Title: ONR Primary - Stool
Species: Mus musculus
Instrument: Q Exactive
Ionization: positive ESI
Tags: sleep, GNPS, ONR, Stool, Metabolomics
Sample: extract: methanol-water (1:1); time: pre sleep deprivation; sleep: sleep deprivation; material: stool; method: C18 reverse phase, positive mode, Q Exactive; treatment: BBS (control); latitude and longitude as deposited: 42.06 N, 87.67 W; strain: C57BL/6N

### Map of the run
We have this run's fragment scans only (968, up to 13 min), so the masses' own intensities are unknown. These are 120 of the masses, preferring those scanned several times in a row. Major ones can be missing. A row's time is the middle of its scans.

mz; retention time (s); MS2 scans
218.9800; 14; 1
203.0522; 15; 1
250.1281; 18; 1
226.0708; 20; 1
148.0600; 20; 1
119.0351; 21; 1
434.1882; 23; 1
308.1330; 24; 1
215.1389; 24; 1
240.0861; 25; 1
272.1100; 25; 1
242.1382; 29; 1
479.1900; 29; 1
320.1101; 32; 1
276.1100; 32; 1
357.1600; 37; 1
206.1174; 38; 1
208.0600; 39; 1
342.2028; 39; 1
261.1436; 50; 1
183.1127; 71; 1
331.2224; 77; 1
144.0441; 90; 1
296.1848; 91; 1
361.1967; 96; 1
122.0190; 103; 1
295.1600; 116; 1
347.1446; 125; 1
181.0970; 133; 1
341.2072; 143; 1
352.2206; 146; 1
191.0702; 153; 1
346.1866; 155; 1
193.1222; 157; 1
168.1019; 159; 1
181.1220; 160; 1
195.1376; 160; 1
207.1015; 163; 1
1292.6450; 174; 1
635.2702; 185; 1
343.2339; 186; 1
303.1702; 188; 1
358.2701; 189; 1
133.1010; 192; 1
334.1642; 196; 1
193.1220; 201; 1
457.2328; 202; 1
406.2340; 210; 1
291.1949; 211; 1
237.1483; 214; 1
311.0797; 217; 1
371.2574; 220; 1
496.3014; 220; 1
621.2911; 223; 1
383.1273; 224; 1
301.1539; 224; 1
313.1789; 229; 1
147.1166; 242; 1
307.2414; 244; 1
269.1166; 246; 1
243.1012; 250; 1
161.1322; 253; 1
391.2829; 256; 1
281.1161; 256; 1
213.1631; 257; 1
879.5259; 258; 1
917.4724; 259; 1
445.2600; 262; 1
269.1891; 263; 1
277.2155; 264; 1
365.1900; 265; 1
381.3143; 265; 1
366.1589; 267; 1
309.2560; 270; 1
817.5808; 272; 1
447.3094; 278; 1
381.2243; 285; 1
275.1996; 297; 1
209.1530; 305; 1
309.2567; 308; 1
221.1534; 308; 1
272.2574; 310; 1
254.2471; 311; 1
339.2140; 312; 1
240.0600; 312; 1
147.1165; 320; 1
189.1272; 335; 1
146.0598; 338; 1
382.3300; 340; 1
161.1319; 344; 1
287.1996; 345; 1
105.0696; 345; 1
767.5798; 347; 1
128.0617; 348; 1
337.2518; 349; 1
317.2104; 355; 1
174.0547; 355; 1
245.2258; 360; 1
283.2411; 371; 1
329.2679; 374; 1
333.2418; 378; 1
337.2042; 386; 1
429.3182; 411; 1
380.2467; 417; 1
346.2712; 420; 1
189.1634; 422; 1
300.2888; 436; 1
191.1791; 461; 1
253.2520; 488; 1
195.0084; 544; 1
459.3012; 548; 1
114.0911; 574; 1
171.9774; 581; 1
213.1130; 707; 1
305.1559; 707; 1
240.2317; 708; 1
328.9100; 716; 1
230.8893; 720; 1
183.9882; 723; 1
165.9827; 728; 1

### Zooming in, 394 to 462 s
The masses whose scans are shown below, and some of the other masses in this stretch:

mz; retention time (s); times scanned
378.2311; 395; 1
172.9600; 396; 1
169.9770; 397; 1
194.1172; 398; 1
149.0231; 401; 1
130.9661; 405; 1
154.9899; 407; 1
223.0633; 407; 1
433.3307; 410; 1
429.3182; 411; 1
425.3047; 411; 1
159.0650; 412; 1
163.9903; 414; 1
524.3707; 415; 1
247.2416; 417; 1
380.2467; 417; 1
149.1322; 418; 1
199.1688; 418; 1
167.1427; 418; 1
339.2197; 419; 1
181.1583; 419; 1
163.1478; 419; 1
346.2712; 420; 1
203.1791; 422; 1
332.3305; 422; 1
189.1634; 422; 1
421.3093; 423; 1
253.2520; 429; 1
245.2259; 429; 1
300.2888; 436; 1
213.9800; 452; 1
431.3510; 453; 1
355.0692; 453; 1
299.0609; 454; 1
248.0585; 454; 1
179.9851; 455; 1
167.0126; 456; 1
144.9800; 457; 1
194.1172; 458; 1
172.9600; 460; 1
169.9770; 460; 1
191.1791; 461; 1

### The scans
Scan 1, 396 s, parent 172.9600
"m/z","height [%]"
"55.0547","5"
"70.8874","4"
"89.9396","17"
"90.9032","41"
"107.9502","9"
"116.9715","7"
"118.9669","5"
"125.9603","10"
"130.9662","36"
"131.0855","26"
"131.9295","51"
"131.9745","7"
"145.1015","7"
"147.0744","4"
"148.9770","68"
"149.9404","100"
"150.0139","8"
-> Likely inorganic or metal-containing ion. Estimated probability 0.80.

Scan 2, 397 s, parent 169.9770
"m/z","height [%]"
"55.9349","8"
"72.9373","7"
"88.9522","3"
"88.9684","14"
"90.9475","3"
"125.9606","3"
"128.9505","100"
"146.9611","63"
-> Likely inorganic or metal-containing ion. Estimated probability 0.80.

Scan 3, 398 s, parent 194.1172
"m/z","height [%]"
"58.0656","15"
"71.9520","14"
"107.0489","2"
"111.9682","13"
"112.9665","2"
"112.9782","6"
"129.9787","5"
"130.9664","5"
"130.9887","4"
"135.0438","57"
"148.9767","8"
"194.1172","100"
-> [M]+ of C11H16NO2; best candidate, uncertain: (4-carboxyphenyl)methyl-trimethylazanium, C[N+](C)(C)Cc1ccc(C(=O)O)cc1. Estimated probability 0.52.
Assigned peaks: 58.0656: C3H8N+ | 135.0438: C8H7O2+ (C3H9N lost) | 194.1172: C11H16NO2+ (precursor)
Possible structures for C11H16NO2 [M]+ (probability): (4-carboxyphenyl)methyl-trimethylazanium, C[N+](C)(C)Cc1ccc(C(=O)O)cc1 (52%) | other (48%)

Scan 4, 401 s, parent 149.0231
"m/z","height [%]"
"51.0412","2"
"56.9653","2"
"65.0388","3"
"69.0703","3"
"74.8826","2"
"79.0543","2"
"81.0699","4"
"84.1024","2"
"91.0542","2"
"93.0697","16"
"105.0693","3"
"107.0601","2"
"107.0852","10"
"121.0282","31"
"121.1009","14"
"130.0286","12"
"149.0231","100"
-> Ion formula C8H5O3+; adduct and structure open.

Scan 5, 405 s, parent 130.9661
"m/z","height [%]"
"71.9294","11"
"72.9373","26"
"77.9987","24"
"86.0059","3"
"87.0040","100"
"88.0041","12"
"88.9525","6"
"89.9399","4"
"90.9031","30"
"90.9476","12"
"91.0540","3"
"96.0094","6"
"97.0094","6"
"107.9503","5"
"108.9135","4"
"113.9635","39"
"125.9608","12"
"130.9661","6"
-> Likely inorganic or metal-containing ion. Estimated probability 0.80.

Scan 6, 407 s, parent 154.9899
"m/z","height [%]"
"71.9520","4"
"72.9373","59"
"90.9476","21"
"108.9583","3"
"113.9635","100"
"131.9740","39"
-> Likely inorganic or metal-containing ion. Estimated probability 0.80.

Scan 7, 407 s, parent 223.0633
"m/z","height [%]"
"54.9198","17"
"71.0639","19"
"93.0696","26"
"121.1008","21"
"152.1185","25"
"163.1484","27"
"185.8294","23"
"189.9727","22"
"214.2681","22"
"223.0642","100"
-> Likely inorganic or metal-containing ion. This scan alone may not settle the call. Estimated probability 0.78.

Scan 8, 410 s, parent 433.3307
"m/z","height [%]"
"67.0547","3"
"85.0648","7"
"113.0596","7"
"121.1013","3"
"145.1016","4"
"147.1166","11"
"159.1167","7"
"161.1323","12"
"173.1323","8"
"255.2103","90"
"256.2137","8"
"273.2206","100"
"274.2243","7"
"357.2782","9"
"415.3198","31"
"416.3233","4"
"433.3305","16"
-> [M+H]+ of C27H44O4; a weak lead is Barbourgenin, CC1C2C(CC3C4CCC5CC(O)CCC5(C)C4CCC32C)OC12CCC(CO)CO2 or something close to it. Estimated probability 0.50.
Assigned peaks: 85.0648: C5H9O+ | 113.0596: C6H9O2+ | 145.1016: C11H13+ | 147.1166: C11H15+ | 159.1167: C12H15+ | 161.1323: C12H17+ | 173.1323: C13H17+ | 255.2103: C19H27+ | 273.2206: C19H29O+ | 357.2782: C24H37O2+ (C3H8O2 lost) | 415.3198: C27H43O3+ (H2O lost) | 433.3305: C27H45O4+ (precursor)

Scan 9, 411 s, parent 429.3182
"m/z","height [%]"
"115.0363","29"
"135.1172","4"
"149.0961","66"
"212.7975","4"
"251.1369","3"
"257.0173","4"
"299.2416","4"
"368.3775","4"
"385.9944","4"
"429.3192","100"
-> Likely formula C22H46O6 ([M+Na]+, ion C22H46NaO6+). Estimated probability 0.72.
Assigned peaks: 115.0363: C3H8NaO3+ | 135.1172: C10H15+ | 149.0961: C10H13O+ | 429.3192: C22H46NaO6+ (precursor)

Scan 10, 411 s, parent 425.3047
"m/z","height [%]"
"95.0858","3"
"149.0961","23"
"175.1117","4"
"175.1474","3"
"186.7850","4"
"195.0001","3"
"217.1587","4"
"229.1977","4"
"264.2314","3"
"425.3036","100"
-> Likely formula C28H40O3 ([M+H]+, ion C28H41O3+). This scan alone may not settle the call. Estimated probability 0.80.
Assigned peaks: 95.0858: C7H11+ | 149.0961: C10H13O+ | 175.1117: C12H15O+ | 175.1474: C13H19+ | 217.1587: C15H21O+ | 425.3036: C28H41O3+ (precursor)
Possible structures for C28H40O3 [M+H]+ (probability): CC1=C2CCC3(C)C(C(=O)C=C4C5CC(C)(C(=O)O)CCC5(C)CCC43C)C2(C)CC1 (6%) | CC(C)=CCCC(=CCCC(C)=CCCC(C)=CCc1cc(C)cc(C)c1O)C(=O)O (3%) | CC1(C(=O)O)CCC2(C)CCC3(C)C(=CCC4C5(C)CCC(=O)C=C5CCC43C)C2C1 (3%) | other (88%)

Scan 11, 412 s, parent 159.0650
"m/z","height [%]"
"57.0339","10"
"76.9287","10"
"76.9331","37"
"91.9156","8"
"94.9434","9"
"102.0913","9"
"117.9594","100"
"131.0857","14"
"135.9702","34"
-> Likely inorganic or metal-containing ion. Estimated probability 0.80.

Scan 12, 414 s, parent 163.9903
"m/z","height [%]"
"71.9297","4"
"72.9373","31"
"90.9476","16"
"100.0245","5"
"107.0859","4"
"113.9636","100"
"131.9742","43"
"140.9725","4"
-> Likely inorganic or metal-containing ion. Estimated probability 0.80.

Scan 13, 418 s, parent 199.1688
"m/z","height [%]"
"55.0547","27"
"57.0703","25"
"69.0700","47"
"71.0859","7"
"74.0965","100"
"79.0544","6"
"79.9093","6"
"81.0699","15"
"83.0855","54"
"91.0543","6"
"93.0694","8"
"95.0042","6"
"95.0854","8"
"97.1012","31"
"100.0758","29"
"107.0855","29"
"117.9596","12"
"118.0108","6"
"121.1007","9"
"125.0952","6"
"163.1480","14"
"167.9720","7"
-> Ion formula C12H23O2+; adduct and structure open. Estimated probability 1.00.
Assigned peaks: 55.0547: C4H7+ | 57.0703: C4H9+ | 69.0700: C5H9+ | 71.0859: C5H11+ | 79.0544: C6H7+ | 81.0699: C6H9+ | 83.0855: C6H11+ | 91.0543: C7H7+ | 93.0694: C7H9+ | 95.0854: C7H11+ | 97.1012: C7H13+ | 107.0855: C8H11+ | 121.1007: C9H13+ | 125.0952: C8H13O+ (C4H10O lost) | 163.1480: C12H19+ (2 H2O lost)

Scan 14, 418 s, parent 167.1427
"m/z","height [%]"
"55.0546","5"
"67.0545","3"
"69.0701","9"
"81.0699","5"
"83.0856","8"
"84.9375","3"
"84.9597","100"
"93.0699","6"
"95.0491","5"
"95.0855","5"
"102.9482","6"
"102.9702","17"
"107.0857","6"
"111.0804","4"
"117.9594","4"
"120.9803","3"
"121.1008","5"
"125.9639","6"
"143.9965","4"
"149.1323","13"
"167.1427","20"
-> Ion formula C11H19O+; adduct and structure open. Some main peaks are unassigned, so the spectrum may be mixed.

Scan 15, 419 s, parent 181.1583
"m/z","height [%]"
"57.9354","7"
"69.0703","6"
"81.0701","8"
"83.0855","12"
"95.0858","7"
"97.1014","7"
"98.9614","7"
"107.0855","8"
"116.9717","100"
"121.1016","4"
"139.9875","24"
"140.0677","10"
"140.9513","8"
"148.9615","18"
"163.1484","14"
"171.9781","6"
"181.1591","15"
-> Ion formula C12H21O+; adduct and structure open. This scan alone may not settle the call. Some main peaks are unassigned, so the spectrum may be mixed.

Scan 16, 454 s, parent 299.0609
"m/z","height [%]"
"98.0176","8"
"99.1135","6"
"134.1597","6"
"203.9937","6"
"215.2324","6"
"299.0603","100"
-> Ion formula probably C12H16N2O3PS+. This scan alone may not settle the call.

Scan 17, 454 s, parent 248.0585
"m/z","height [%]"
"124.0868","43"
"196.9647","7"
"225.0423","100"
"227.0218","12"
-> Likely siloxane background ion. Estimated probability 0.95.

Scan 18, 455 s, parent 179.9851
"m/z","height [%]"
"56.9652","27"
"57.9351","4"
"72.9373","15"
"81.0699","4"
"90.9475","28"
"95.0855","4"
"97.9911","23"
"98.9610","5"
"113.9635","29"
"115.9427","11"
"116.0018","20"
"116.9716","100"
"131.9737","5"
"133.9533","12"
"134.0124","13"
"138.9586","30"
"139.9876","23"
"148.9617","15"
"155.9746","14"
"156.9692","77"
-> Probably not a sample metabolite as such: iron adduct ion, FeC5H6N3O+. Estimated probability 0.97.

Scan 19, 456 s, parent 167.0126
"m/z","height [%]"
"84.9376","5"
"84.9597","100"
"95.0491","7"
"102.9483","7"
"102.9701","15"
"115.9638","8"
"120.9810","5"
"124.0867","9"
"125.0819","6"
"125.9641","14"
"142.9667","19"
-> Likely inorganic or metal-containing ion. Estimated probability 0.80.

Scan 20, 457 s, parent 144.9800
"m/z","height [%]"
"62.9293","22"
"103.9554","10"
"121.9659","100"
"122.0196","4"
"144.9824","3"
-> Likely inorganic or metal-containing ion. Estimated probability 0.80.

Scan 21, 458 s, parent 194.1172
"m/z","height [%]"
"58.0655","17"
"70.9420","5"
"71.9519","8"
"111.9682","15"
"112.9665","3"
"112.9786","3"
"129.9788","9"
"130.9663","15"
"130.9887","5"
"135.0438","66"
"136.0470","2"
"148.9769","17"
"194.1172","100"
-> [M]+ of C11H16NO2; best candidate, uncertain: (4-carboxyphenyl)methyl-trimethylazanium, C[N+](C)(C)Cc1ccc(C(=O)O)cc1. Estimated probability 0.53.
Assigned peaks: 58.0655: C3H8N+ | 135.0438: C8H7O2+ (C3H9N lost) | 194.1172: C11H16NO2+ (precursor)
Possible structures for C11H16NO2 [M]+ (probability): (4-carboxyphenyl)methyl-trimethylazanium, C[N+](C)(C)Cc1ccc(C(=O)O)cc1 (53%) | other (47%)

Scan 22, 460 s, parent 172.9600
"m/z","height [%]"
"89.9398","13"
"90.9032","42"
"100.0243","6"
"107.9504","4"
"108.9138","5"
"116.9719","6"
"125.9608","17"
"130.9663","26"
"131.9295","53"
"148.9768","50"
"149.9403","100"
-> Likely inorganic or metal-containing ion. Estimated probability 0.80.

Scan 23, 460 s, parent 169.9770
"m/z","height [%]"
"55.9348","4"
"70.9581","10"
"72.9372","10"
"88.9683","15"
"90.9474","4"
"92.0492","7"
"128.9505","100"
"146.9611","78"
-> Likely inorganic or metal-containing ion. Estimated probability 0.80.

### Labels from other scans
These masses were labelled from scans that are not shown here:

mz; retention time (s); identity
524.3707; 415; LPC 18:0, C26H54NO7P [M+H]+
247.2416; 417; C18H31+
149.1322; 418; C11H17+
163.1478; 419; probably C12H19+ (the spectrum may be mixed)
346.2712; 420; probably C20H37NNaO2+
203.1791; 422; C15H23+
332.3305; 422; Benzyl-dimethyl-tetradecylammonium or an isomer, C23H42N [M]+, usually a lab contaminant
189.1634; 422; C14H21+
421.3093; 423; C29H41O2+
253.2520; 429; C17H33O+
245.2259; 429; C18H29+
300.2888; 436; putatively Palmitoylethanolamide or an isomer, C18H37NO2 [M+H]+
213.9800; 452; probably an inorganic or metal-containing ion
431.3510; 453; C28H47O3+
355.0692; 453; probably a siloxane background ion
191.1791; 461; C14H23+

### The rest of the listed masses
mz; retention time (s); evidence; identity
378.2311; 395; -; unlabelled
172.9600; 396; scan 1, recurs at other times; probably an inorganic or metal-containing ion (perhaps background, or a peak's tail)
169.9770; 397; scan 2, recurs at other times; probably an inorganic or metal-containing ion (perhaps background, or a peak's tail)
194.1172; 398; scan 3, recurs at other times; tentatively (4-carboxyphenyl)methyl-trimethylazanium, C11H16NO2 [M]+, usually a lab contaminant (perhaps background, or a peak's tail)
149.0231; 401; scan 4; probably C8H5O3+
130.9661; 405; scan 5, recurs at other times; probably an inorganic or metal-containing ion (perhaps background, or a peak's tail)
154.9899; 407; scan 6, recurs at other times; probably an inorganic or metal-containing ion (perhaps background, or a peak's tail)
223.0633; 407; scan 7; probably an inorganic or metal-containing ion
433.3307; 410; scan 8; tentatively Barbourgenin or an isomer, C27H44O4 [M+H]+
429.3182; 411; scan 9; probably C22H46O6 [M+Na]+
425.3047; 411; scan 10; probably C28H40O3 [M+H]+
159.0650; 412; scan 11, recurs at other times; probably an inorganic or metal-containing ion (perhaps background, or a peak's tail)
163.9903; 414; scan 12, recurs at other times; probably an inorganic or metal-containing ion (perhaps background, or a peak's tail)
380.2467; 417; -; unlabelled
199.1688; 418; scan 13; C12H23O2+
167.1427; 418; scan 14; probably C11H19O+ (the spectrum may be mixed)
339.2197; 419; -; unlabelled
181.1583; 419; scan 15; probably C12H21O+ (the spectrum may be mixed)
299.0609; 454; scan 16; tentatively C12H16N2O3PS+
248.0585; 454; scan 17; probably a siloxane background ion
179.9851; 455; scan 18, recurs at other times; probably an iron adduct ion (perhaps background, or a peak's tail)
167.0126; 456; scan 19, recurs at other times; probably an inorganic or metal-containing ion (perhaps background, or a peak's tail)
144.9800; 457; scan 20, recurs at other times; probably an inorganic or metal-containing ion (perhaps background, or a peak's tail)
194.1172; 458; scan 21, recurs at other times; tentatively (4-carboxyphenyl)methyl-trimethylazanium, C11H16NO2 [M]+, usually a lab contaminant (perhaps background, or a peak's tail)
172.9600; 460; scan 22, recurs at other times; probably an inorganic or metal-containing ion (perhaps background, or a peak's tail)
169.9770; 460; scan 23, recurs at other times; probably an inorganic or metal-containing ion (perhaps background, or a peak's tail)